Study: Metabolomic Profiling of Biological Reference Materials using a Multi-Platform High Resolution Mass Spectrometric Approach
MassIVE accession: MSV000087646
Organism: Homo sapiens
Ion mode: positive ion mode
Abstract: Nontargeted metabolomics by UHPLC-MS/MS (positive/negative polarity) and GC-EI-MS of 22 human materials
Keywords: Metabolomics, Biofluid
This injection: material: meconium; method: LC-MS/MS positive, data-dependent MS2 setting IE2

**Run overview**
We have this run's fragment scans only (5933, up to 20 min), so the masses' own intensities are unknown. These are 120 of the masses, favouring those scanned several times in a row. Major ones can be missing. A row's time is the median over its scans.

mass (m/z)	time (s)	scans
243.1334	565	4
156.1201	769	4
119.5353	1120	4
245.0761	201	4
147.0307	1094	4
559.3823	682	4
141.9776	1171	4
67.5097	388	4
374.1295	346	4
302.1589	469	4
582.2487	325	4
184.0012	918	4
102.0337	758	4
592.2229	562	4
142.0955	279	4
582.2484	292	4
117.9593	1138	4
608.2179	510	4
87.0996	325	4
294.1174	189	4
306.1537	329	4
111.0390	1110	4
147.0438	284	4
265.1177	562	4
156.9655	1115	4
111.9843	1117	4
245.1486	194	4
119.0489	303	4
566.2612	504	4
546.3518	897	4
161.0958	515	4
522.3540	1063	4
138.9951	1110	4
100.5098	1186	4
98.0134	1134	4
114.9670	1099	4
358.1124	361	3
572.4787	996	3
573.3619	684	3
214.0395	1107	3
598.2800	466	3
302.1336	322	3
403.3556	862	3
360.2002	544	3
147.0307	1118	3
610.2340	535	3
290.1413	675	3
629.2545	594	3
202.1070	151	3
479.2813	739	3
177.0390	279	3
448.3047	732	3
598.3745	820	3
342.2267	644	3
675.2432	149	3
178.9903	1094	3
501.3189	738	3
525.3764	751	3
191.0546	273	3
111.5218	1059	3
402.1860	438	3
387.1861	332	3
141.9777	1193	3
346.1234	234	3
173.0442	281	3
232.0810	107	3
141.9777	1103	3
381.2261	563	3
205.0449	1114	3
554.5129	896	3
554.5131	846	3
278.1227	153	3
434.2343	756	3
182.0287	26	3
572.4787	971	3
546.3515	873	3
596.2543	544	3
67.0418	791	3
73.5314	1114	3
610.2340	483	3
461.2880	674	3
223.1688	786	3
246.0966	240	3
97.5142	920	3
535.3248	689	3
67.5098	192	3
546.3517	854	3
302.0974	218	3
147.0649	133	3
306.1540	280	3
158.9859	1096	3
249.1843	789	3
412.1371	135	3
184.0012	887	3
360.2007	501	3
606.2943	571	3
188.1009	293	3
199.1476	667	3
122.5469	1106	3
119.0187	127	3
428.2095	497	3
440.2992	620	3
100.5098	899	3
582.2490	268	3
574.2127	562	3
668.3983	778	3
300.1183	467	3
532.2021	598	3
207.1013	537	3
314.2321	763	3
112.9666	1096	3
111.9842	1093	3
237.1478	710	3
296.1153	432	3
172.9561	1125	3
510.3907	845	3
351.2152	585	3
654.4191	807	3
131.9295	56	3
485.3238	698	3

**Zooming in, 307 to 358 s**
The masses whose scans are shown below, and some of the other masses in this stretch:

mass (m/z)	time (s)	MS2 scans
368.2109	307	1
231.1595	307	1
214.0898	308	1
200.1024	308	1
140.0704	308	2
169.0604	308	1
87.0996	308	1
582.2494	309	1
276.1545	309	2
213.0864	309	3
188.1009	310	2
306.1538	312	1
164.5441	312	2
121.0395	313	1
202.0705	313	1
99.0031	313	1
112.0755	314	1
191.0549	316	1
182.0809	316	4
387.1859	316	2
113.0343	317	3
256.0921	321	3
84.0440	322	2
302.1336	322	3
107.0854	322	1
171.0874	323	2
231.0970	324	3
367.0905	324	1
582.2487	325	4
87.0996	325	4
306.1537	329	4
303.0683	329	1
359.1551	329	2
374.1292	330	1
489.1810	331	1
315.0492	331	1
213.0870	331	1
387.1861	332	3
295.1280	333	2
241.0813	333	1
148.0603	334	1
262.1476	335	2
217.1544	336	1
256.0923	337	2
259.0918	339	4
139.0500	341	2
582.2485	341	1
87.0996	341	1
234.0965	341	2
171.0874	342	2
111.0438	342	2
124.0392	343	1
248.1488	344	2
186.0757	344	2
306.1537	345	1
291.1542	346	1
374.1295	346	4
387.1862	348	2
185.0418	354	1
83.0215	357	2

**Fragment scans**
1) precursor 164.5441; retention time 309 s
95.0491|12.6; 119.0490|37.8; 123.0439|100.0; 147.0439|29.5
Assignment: No annotation.

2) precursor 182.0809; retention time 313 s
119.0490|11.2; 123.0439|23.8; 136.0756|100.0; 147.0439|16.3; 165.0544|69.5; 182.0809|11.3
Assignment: Tyrosine, C9H11NO3, [M+H]+, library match (level 2). SMILES NC(Cc1ccc(O)cc1)C(=O)O. Class: Carboxylic acids and derivatives.
Peak formulas, by exact mass:
  m/z 182.0809 C9H12NO3+ precursor
  m/z 165.0544 C9H9O3+
  m/z 147.0439 C9H7O2+
  m/z 136.0756 C8H10NO+
  m/z 123.0439 C7H7O2+
  m/z 119.0490 C8H7O+

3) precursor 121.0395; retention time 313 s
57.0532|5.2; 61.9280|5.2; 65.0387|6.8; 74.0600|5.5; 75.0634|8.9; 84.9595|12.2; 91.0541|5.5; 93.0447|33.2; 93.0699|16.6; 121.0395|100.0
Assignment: Composition C6H5N2O+; not identified further.

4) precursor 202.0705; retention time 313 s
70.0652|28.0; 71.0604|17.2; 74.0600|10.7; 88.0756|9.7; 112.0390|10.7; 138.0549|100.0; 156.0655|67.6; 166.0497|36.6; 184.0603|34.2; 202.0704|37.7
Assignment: Composition C8H12NO5+; not identified further. Likely class: Carboxylic acids and derivatives.
Peak formulas, by exact mass:
  m/z 202.0704 C8H12NO5+ precursor
  m/z 184.0603 C8H10NO4+
  m/z 166.0497 C8H8NO3+
  m/z 156.0655 C7H10NO3+
  m/z 138.0549 C7H8NO2+
  m/z 112.0390 C5H6NO2+
  m/z 88.0756 C4H10NO+
  m/z 74.0600 C3H8NO+
  m/z 70.0652 C4H8N+

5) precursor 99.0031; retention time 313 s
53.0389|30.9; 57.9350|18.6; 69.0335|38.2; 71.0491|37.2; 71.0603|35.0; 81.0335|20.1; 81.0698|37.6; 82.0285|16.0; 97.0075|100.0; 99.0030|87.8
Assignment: No confident match or formula.

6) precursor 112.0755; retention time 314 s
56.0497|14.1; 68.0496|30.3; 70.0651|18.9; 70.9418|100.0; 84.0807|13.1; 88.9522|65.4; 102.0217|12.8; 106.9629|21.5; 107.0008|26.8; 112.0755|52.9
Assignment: Composition C6H10NO+; not identified further.

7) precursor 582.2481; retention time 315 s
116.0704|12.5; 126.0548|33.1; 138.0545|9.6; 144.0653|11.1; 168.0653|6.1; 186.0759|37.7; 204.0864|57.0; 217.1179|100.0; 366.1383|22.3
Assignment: Likely formula C23H39N3O14 ([M+H]+, ion C23H40N3O14+).
Structure candidates for C23H39N3O14 [M+H]+, most likely first:
  16% CC(=O)NC1C(OC(C)C(N)C(=O)N2CCCC2C(=O)O)OC(CO)C(O)C1OC1OC(CO)C(O)C(O)C1O (in silico)
  84% something else
Peak formulas, by exact mass:
  m/z 366.1383 C14H24NO10+
  m/z 217.1179 C9H17N2O4+
  m/z 204.0864 C8H14NO5+
  m/z 186.0759 C8H12NO4+
  m/z 168.0653 C8H10NO3+
  m/z 144.0653 C6H10NO3+
  m/z 138.0545 C7H8NO2+
  m/z 126.0548 C6H8NO2+
  m/z 116.0704 C5H10NO2+

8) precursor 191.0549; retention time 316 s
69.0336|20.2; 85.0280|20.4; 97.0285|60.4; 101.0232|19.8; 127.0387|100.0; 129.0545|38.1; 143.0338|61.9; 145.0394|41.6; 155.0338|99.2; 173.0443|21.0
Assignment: Composition C7H11O6+; not identified further.
Peak formulas, by exact mass:
  m/z 173.0443 C7H9O5+
  m/z 155.0338 C7H7O4+
  m/z 143.0338 C6H7O4+
  m/z 129.0545 C6H9O3+
  m/z 127.0387 C6H7O3+
  m/z 101.0232 C4H5O3+
  m/z 97.0285 C5H5O2+
  m/z 85.0280 C4H5O2+
  m/z 69.0336 C4H5O+

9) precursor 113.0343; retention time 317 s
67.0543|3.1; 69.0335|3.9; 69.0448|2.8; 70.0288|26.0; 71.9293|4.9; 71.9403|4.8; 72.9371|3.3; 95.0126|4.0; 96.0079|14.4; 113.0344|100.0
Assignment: Likely formula C4H4N2O2 ([M+H]+, ion C4H5N2O2+).
Structure candidates for C4H4N2O2 [M+H]+, most likely first:
  49% Uracil, O=c1cc[nH]c(=O)[nH]1
  51% something else
Peak formulas, by exact mass:
  m/z 113.0344 C4H5N2O2+ precursor
  m/z 96.0079 C4H2NO2+
  m/z 70.0288 C3H4NO+
  m/z 69.0448 C3H5N2+

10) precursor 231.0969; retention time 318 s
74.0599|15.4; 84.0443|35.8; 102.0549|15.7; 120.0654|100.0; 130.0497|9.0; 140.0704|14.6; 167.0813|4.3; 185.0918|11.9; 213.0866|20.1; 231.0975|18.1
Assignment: Composition C9H15N2O5+; not identified further. Likely class: Carboxylic acids and derivatives.
Structure candidates, most likely first:
  25% CC(O)C(NC(=O)C1CCC(=O)N1)C(=O)O as [M+H]+
  20% Glu-Thr, CC(O)C(NC(=O)C(N)CCC(=O)O)C(=O)O as [M+H-H2O]+
  4% gamma-glutamylthreonine, CC(O)C(NC(=O)CCC(N)C(=O)O)C(=O)O as [M+H-H2O]+
  51% something else
Peak formulas, by exact mass:
  m/z 231.0975 C9H15N2O5+ precursor
  m/z 213.0866 C9H13N2O4+
  m/z 185.0918 C8H13N2O3+
  m/z 167.0813 C8H11N2O2+
  m/z 140.0704 C7H10NO2+
  m/z 130.0497 C5H8NO3+
  m/z 120.0654 C4H10NO3+
  m/z 102.0549 C4H8NO2+
  m/z 84.0443 C4H6NO+
  m/z 74.0599 C3H8NO+

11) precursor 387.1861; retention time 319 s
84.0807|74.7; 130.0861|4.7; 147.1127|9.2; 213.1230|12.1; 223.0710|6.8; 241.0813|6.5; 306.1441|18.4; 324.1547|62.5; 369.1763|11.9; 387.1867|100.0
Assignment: Best ion formula, uncertain: C16H27N4O7+.
Peak formulas, by exact mass:
  m/z 387.1867 C16H27N4O7+ precursor
  m/z 369.1763 C16H25N4O6+
  m/z 324.1547 C15H22N3O5+
  m/z 306.1441 C15H20N3O4+
  m/z 241.0813 C10H13N2O5+
  m/z 223.0710 C10H11N2O4+
  m/z 213.1230 C10H17N2O3+
  m/z 147.1127 C6H15N2O2+
  m/z 130.0861 C6H12NO2+
  m/z 84.0807 C5H10N+

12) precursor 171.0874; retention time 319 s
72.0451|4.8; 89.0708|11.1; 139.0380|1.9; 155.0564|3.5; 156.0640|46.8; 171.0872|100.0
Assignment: Composition C6H11N4O2+; not identified further.
Peak formulas, by exact mass:
  m/z 171.0872 C6H11N4O2+ precursor
  m/z 156.0640 C5H8N4O2+•
  m/z 155.0564 C5H7N4O2+
  m/z 89.0708 C3H9N2O+
  m/z 72.0451 C3H6NO+

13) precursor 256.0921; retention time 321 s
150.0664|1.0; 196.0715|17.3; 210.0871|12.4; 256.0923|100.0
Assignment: Likely formula C10H13N3O5 ([M+H]+, ion C10H14N3O5+).
Peak formulas, by exact mass:
  m/z 256.0923 C10H14N3O5+ precursor
  m/z 210.0871 C9H12N3O3+
  m/z 196.0715 C8H10N3O3+
  m/z 150.0664 C7H8N3O+

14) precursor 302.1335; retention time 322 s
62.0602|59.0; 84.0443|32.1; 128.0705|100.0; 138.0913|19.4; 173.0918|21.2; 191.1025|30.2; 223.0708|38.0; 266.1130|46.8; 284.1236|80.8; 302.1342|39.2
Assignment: Composition C12H20N3O6+; not identified further.
Peak formulas, by exact mass:
  m/z 302.1342 C12H20N3O6+ precursor
  m/z 284.1236 C12H18N3O5+
  m/z 266.1130 C12H16N3O4+
  m/z 223.0708 C10H11N2O4+
  m/z 191.1025 C7H15N2O4+
  m/z 173.0918 C7H13N2O3+
  m/z 138.0913 C8H12NO+
  m/z 128.0705 C6H10NO2+
  m/z 84.0443 C4H6NO+
  m/z 62.0602 C2H8NO+

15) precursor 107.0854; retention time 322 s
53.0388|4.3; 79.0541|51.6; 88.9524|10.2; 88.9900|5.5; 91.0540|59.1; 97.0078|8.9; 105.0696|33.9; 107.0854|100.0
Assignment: Composition C8H11+; not identified further.
Structure candidates for C8H12O [M+H-H2O]+, most likely first:
  7% 2,5-dimethylcyclohexa-2,4-dien-1-ol, CC1=CC=C(C)C(O)C1
  6% 1,5-dimethylcyclohexa-2,4-dien-1-ol, CC1=CC=CC(C)(O)C1
  5% 1,4-dimethylcyclohexa-2,4-dien-1-ol, CC1=CCC(C)(O)C=C1
  82% something else
Peak formulas, by exact mass:
  m/z 107.0854 C8H11+ precursor
  m/z 91.0540 C7H7+
  m/z 79.0541 C6H7+
  m/z 53.0388 C4H5+

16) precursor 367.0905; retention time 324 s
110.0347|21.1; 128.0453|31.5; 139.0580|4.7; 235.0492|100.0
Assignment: Neutral losses: C5H8O4 to 235.0492. By mass alone: 110.0347 C4H4N3O+. Tentative formulas, best first: C14H16ClN6O4+, score 0.11.

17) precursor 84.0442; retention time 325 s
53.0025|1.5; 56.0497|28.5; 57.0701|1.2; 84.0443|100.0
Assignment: Composition C4H6NO+; not identified further. May be an in-source fragment.
Peak formulas, by exact mass:
  m/z 84.0443 C4H6NO+ precursor
  m/z 56.0497 C3H6N+
  m/z 53.0025 C3HO+

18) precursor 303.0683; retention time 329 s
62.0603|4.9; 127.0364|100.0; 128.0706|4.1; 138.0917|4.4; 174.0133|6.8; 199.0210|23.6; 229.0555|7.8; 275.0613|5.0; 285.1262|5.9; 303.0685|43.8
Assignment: Likely formula C10H16O9 ([M+Na]+, ion C10H16NaO9+).
Structure candidates for C10H16O9 [M+Na]+, most likely first:
  13% CC(COC1OC(C(=O)O)C(O)C(O)C1O)C(=O)O
  10% CC(CC(=O)O)OC1OC(C(=O)O)C(O)C(O)C1O
  5% O=C(O)CCCOC1OC(C(=O)O)C(O)C(O)C1O
  72% something else
Peak formulas, by exact mass:
  m/z 303.0685 C10H16NaO9+ precursor
  m/z 229.0555 C6H13O9+
  m/z 199.0210 C6H8NaO6+
  m/z 127.0364 C4H8NaO3+

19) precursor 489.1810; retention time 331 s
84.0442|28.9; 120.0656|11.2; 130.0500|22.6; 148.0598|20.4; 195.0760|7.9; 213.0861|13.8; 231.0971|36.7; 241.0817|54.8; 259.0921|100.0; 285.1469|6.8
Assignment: Best ion formula, uncertain: C19H29N4O11+.
Peak formulas, by exact mass:
  m/z 259.0921 C10H15N2O6+
  m/z 241.0817 C10H13N2O5+
  m/z 231.0971 C9H15N2O5+
  m/z 213.0861 C9H13N2O4+
  m/z 195.0760 C9H11N2O3+
  m/z 148.0598 C5H10NO4+
  m/z 130.0500 C5H8NO3+
  m/z 120.0656 C4H10NO3+
  m/z 84.0442 C4H6NO+

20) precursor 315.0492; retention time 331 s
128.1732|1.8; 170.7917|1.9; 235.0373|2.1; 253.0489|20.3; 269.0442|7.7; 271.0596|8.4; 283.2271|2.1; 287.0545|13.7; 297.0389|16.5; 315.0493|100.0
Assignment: Composition C16H11O7+; not identified further.
Peak formulas, by exact mass:
  m/z 315.0493 C16H11O7+ precursor
  m/z 297.0389 C16H9O6+
  m/z 287.0545 C15H11O6+
  m/z 271.0596 C15H11O5+
  m/z 269.0442 C15H9O5+
  m/z 253.0489 C15H9O4+

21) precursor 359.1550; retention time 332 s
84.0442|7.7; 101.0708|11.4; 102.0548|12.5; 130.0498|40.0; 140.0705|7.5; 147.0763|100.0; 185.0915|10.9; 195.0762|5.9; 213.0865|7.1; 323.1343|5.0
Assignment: Likely formula C14H22N4O7 ([M+H]+, ion C14H23N4O7+).
Structure candidates, most likely first:
  11% CC(O)C(NC(=O)C1CCC(=O)N1)C(=O)NC(CCC(N)=O)C(=O)O as [M+H]+ (in silico)
  5% Glu-Thr-Gln, CC(O)C(NC(=O)C(N)CCC(=O)O)C(=O)NC(CCC(N)=O)C(=O)O as [M+H-H2O]+
  84% something else
Peak formulas, by exact mass:
  m/z 323.1343 C14H19N4O5+
  m/z 213.0865 C9H13N2O4+
  m/z 195.0762 C9H11N2O3+
  m/z 185.0915 C8H13N2O3+
  m/z 147.0763 C5H11N2O3+
  m/z 140.0705 C7H10NO2+
  m/z 130.0498 C5H8NO3+
  m/z 102.0548 C4H8NO2+
  m/z 101.0708 C4H9N2O+
  m/z 84.0442 C4H6NO+

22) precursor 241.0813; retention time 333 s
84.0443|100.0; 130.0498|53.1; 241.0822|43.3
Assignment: Composition C10H13N2O5+; not identified further.
Peak formulas, by exact mass:
  m/z 241.0822 C10H13N2O5+ precursor
  m/z 130.0498 C5H8NO3+
  m/z 84.0443 C4H6NO+

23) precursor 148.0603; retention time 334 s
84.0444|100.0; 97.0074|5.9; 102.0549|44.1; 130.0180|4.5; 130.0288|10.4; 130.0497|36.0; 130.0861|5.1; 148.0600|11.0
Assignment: Composition C5H10NO4+; not identified further. May be an in-source fragment.
Peak formulas, by exact mass:
  m/z 148.0600 C5H10NO4+ precursor
  m/z 130.0497 C5H8NO3+
  m/z 102.0549 C4H8NO2+
  m/z 84.0444 C4H6NO+

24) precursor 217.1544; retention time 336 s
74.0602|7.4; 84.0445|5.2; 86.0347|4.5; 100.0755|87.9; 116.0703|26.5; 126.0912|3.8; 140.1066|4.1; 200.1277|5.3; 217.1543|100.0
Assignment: Likely formula C10H20N2O3 ([M+H]+, ion C10H21N2O3+). Likely class: Carboxylic acids and derivatives.
Structure candidates for C10H20N2O3 [M+H]+, most likely first:
  22% 2-(5-aminopentanoylamino)-3-methylbutanoic acid, CC(C)C(NC(=O)CCCCN)C(=O)O
  78% something else
Peak formulas, by exact mass:
  m/z 217.1543 C10H21N2O3+ precursor
  m/z 200.1277 C10H18NO3+
  m/z 140.1066 C8H14NO+
  m/z 126.0912 C7H12NO+
  m/z 116.0703 C5H10NO2+
  m/z 100.0755 C5H10NO+
  m/z 84.0445 C4H6NO+
  m/z 74.0602 C3H8NO+

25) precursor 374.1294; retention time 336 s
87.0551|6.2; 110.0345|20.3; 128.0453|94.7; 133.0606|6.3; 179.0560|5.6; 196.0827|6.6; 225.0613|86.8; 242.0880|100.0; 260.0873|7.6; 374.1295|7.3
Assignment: Likely formula C13H19N5O8 ([M+H]+, ion C13H20N5O8+). Likely class: Purine nucleosides.
Structure candidates for C13H19N5O8 [M+H]+, most likely first:
  20% NC(=O)CC(NC(=O)c1ncn(C2OC(CO)C(O)C2O)c1N)C(=O)O (in silico)
  3% Nc1c(C(=O)NC(=O)CC(N)C(=O)O)ncn1C1OC(CO)C(O)C1O (in silico)
  77% something else
Peak formulas, by exact mass:
  m/z 374.1295 C13H20N5O8+ precursor
  m/z 260.0873 C9H14N3O6+
  m/z 242.0880 C8H12N5O4+
  m/z 225.0613 C8H9N4O4+
  m/z 196.0827 C7H10N5O2+
  m/z 179.0560 C7H7N4O2+
  m/z 133.0606 C4H9N2O3+
  m/z 128.0453 C4H6N3O2+
  m/z 110.0345 C4H4N3O+
  m/z 87.0551 C3H7N2O+

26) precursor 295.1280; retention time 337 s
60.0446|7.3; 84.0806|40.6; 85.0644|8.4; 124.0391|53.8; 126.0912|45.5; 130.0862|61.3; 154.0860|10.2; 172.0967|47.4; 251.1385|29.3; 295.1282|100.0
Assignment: Likely formula C14H18N2O5 ([M+H]+, ion C14H19N2O5+). Likely class: Carboxylic acids and derivatives.
Structure candidates for C14H18N2O5 [M+H]+, most likely first:
  16% CC(=O)NC(CCCC[n+]1cccc(C(=O)[O-])c1)C(=O)O (in silico)
  84% something else
Peak formulas, by exact mass:
  m/z 295.1282 C14H19N2O5+ precursor
  m/z 251.1385 C13H19N2O3+
  m/z 172.0967 C8H14NO3+
  m/z 154.0860 C8H12NO2+
  m/z 130.0862 C6H12NO2+
  m/z 126.0912 C7H12NO+
  m/z 124.0391 C6H6NO2+
  m/z 85.0644 C5H9O+
  m/z 84.0806 C5H10N+
  m/z 60.0446 C2H6NO+

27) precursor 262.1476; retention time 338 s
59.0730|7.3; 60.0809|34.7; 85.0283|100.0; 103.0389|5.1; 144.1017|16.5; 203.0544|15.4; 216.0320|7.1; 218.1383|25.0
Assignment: Tentative formulas, best first: C12H24NO3S+, score 0.53. If right, neutral C12H23NO3S, [M+H]+. If C12H24NO3S+: assigned ions: 144.1017 C7H14NO2+, 103.0389 C4H7O3+, 85.0283 C4H5O2+, 60.0809 C3H10N+.

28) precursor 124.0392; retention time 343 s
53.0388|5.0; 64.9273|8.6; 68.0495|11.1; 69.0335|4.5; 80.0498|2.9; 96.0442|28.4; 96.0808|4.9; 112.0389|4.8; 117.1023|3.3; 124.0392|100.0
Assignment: Composition C6H6NO2+; not identified further.
Structure candidates for C6H7NO3 [M+H-H2O]+, most likely first:
  7% 3-hydroxy-5-(hydroxymethyl)-1H-pyridin-2-one, O=c1[nH]cc(CO)cc1O
  5% 2-hydroxy-1-methylpyrrole-3-carboxylic acid, Cn1ccc(C(=O)O)c1O
  3% 1-(hydroxymethyl)pyrrole-2-carboxylic acid, O=C(O)c1cccn1CO
  85% something else
Peak formulas, by exact mass:
  m/z 124.0392 C6H6NO2+ precursor
  m/z 96.0442 C5H6NO+
  m/z 80.0498 C5H6N+
  m/z 69.0335 C4H5O+
  m/z 68.0495 C4H6N+
  m/z 53.0388 C4H5+

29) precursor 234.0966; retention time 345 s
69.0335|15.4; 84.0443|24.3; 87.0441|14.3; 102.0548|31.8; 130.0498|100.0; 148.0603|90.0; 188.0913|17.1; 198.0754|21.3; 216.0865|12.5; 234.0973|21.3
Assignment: Likely formula C9H15NO6 ([M+H]+, ion C9H16NO6+).
Structure candidates for C9H15NO6 [M+H]+, most likely first:
  17% 2-(4-hydroxybutanoylamino)pentanedioic acid, O=C(O)CCC(NC(=O)CCCO)C(=O)O
  5% 2-(3-hydroxybutanoylamino)pentanedioic acid, CC(O)CC(=O)NC(CCC(=O)O)C(=O)O (in silico)
  78% something else
Peak formulas, by exact mass:
  m/z 234.0973 C9H16NO6+ precursor
  m/z 216.0865 C9H14NO5+
  m/z 198.0754 C9H12NO4+
  m/z 188.0913 C8H14NO4+
  m/z 148.0603 C5H10NO4+
  m/z 130.0498 C5H8NO3+
  m/z 102.0548 C4H8NO2+
  m/z 87.0441 C4H7O2+
  m/z 84.0443 C4H6NO+
  m/z 69.0335 C4H5O+

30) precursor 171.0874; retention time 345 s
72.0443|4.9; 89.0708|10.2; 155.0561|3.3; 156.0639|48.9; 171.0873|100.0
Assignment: Composition C6H11N4O2+; not identified further.
Peak formulas, by exact mass:
  m/z 171.0873 C6H11N4O2+ precursor
  m/z 156.0639 C5H8N4O2+•
  m/z 155.0561 C5H7N4O2+
  m/z 89.0708 C3H9N2O+
  m/z 72.0443 C3H6NO+

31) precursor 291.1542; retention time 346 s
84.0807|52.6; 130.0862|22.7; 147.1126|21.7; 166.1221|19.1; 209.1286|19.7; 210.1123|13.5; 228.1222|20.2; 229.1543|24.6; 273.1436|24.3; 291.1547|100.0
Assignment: Likely formula C12H22N2O6 ([M+H]+, ion C12H23N2O6+). Likely class: Carboxylic acids and derivatives.
Structure candidates for C12H22N2O6 [M+H]+, most likely first:
  16% CC(O)(CC(=O)O)CC(=O)NCCCCC(N)C(=O)O (in silico)
  10% CC(O)(CC(=O)O)CC(=O)NC(CCCCN)C(=O)O
  74% something else
Peak formulas, by exact mass:
  m/z 291.1547 C12H23N2O6+ precursor
  m/z 273.1436 C12H21N2O5+
  m/z 229.1543 C11H21N2O3+
  m/z 228.1222 C11H18NO4+
  m/z 210.1123 C11H16NO3+
  m/z 209.1286 C11H17N2O2+
  m/z 166.1221 C10H16NO+
  m/z 147.1126 C6H15N2O2+
  m/z 130.0862 C6H12NO2+
  m/z 84.0807 C5H10N+

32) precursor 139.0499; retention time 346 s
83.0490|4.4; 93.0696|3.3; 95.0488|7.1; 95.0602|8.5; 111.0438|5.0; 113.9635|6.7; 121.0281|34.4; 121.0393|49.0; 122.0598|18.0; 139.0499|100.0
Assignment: [M+H]+ of C6H6N2O2; a weak lead is Urocanic acid, O=C(O)C=Cc1cnc[nH]1 or something close to it.

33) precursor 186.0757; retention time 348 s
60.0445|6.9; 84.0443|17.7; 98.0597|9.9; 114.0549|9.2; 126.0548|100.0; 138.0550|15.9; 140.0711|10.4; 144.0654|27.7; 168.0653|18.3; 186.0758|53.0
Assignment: Composition C8H12NO4+; not identified further.
Peak formulas, by exact mass:
  m/z 186.0758 C8H12NO4+ precursor
  m/z 168.0653 C8H10NO3+
  m/z 144.0654 C6H10NO3+
  m/z 140.0711 C7H10NO2+
  m/z 138.0550 C7H8NO2+
  m/z 126.0548 C6H8NO2+
  m/z 114.0549 C5H8NO2+
  m/z 98.0597 C5H8NO+
  m/z 84.0443 C4H6NO+
  m/z 60.0445 C2H6NO+

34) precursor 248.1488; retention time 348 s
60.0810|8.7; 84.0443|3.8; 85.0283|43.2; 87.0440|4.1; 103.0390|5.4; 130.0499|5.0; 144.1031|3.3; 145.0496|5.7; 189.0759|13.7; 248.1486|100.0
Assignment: CAR 4:0;O, C11H21NO5, [M+H]+; acylcarnitine by its class-specific fragments.
Peak formulas, by exact mass:
  m/z 248.1486 C11H22NO5+ precursor
  m/z 189.0759 C8H13O5+
  m/z 145.0496 C6H9O4+
  m/z 130.0499 C5H8NO3+
  m/z 103.0390 C4H7O3+
  m/z 87.0440 C4H7O2+
  m/z 85.0283 C4H5O2+
  m/z 84.0443 C4H6NO+
  m/z 60.0810 C3H10N+

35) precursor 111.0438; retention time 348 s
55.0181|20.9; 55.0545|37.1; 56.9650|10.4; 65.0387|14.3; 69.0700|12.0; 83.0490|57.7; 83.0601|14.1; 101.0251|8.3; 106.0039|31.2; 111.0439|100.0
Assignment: Composition C6H7O2+; not identified further.
Structure candidates for C6H6O2 [M+H]+, most likely first:
  33% Resorcinol, Oc1cccc(O)c1
  5% Hydroquinone, Oc1ccc(O)cc1
  62% something else
Peak formulas, by exact mass:
  m/z 111.0439 C6H7O2+ precursor
  m/z 83.0490 C5H7O+
  m/z 65.0387 C5H5+
  m/z 55.0545 C4H7+
  m/z 55.0181 C3H3O+

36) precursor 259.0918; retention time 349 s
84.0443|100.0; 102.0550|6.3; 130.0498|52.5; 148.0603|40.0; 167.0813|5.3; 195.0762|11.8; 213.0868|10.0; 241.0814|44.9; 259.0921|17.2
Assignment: Composition C10H15N2O6+; not identified further. Likely class: Carboxylic acids and derivatives.
Peak formulas, by exact mass:
  m/z 259.0921 C10H15N2O6+ precursor
  m/z 241.0814 C10H13N2O5+
  m/z 213.0868 C9H13N2O4+
  m/z 195.0762 C9H11N2O3+
  m/z 167.0813 C8H11N2O2+
  m/z 148.0603 C5H10NO4+
  m/z 130.0498 C5H8NO3+
  m/z 102.0550 C4H8NO2+
  m/z 84.0443 C4H6NO+

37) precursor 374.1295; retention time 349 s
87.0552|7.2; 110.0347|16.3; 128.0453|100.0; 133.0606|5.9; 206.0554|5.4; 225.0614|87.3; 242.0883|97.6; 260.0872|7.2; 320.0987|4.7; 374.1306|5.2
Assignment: Likely formula C13H19N5O8 ([M+H]+, ion C13H20N5O8+).
Structure candidates for C13H19N5O8 [M+H]+, most likely first:
  20% NC(=O)CC(NC(=O)c1ncn(C2OC(CO)C(O)C2O)c1N)C(=O)O (in silico)
  3% Nc1c(C(=O)NC(=O)CC(N)C(=O)O)ncn1C1OC(CO)C(O)C1O (in silico)
  77% something else
Peak formulas, by exact mass:
  m/z 374.1306 C13H20N5O8+ precursor
  m/z 320.0987 C13H14N5O5+
  m/z 260.0872 C9H14N3O6+
  m/z 242.0883 C8H12N5O4+
  m/z 225.0614 C8H9N4O4+
  m/z 206.0554 C9H8N3O3+
  m/z 133.0606 C4H9N2O3+
  m/z 128.0453 C4H6N3O2+
  m/z 110.0347 C4H4N3O+
  m/z 87.0552 C3H7N2O+

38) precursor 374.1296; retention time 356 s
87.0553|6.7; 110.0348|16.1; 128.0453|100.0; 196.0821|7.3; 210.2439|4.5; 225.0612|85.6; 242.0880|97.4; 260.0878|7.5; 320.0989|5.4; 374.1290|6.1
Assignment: Likely formula C13H19N5O8 ([M+H]+, ion C13H20N5O8+).
Structure candidates for C13H19N5O8 [M+H]+, most likely first:
  20% NC(=O)CC(NC(=O)c1ncn(C2OC(CO)C(O)C2O)c1N)C(=O)O (in silico)
  3% Nc1c(C(=O)NC(=O)CC(N)C(=O)O)ncn1C1OC(CO)C(O)C1O (in silico)
  77% something else
Peak formulas, by exact mass:
  m/z 374.1290 C13H20N5O8+ precursor
  m/z 320.0989 C13H14N5O5+
  m/z 260.0878 C9H14N3O6+
  m/z 242.0880 C8H12N5O4+
  m/z 225.0612 C8H9N4O4+
  m/z 128.0453 C4H6N3O2+
  m/z 110.0348 C4H4N3O+
  m/z 87.0553 C3H7N2O+

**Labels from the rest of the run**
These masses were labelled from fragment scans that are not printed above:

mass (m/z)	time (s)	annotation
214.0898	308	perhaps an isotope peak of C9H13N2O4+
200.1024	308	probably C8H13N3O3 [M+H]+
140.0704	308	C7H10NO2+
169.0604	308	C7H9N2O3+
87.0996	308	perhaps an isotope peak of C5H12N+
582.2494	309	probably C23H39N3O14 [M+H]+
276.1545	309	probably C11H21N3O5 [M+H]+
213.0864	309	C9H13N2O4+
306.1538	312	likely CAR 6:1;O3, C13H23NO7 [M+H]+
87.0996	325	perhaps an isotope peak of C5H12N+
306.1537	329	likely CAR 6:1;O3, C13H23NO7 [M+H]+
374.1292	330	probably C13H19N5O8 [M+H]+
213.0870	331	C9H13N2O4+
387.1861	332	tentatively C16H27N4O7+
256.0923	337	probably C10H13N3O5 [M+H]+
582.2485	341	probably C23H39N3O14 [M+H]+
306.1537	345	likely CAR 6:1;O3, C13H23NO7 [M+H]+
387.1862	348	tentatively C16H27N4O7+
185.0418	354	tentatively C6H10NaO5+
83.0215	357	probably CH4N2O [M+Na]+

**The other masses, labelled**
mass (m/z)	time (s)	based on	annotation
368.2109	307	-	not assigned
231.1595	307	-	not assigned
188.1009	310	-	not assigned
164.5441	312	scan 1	not assigned
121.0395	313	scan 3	probably C6H5N2O+
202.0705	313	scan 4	C8H12NO5+
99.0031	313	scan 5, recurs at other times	not assigned (perhaps background, or a peak's tail)
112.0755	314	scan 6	probably C6H10NO+
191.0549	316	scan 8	C7H11O6+
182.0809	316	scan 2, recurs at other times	putatively Tyrosine, C9H11NO3 [M+H]+ (perhaps background, or a peak's tail)
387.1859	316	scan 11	tentatively C16H27N4O7+
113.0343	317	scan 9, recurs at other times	probably C4H4N2O2 [M+H]+ (perhaps background, or a peak's tail)
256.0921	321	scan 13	probably C10H13N3O5 [M+H]+
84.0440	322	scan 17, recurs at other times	C4H6NO+ (perhaps background, or a peak's tail)
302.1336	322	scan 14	C12H20N3O6+
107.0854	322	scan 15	C8H11+
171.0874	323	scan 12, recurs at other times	C6H11N4O2+ (perhaps background, or a peak's tail)
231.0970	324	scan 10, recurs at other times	C9H15N2O5+ (perhaps background, or a peak's tail)
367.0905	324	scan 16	not assigned
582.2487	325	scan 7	probably C23H39N3O14 [M+H]+
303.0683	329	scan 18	probably C10H16O9 [M+Na]+
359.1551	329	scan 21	probably C14H22N4O7 [M+H]+
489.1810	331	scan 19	tentatively C19H29N4O11+
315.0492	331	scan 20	C16H11O7+
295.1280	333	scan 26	probably C14H18N2O5 [M+H]+
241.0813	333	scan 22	C10H13N2O5+
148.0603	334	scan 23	C5H10NO4+
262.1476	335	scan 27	not assigned
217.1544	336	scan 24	probably C10H20N2O3 [M+H]+
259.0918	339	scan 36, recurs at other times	C10H15N2O6+ (perhaps background, or a peak's tail)
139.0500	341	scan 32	tentatively Urocanic acid or an isomer, C6H6N2O2 [M+H]+
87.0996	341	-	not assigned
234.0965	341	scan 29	probably C9H15NO6 [M+H]+
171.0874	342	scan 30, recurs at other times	C6H11N4O2+ (perhaps background, or a peak's tail)
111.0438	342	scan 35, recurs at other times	C6H7O2+ (perhaps background, or a peak's tail)
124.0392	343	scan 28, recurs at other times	C6H6NO2+ (perhaps background, or a peak's tail)
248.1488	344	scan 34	CAR 4:0;O, C11H21NO5 [M+H]+
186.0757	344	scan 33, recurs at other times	C8H12NO4+ (perhaps background, or a peak's tail)
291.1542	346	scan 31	probably C12H22N2O6 [M+H]+
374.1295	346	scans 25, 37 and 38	probably C13H19N5O8 [M+H]+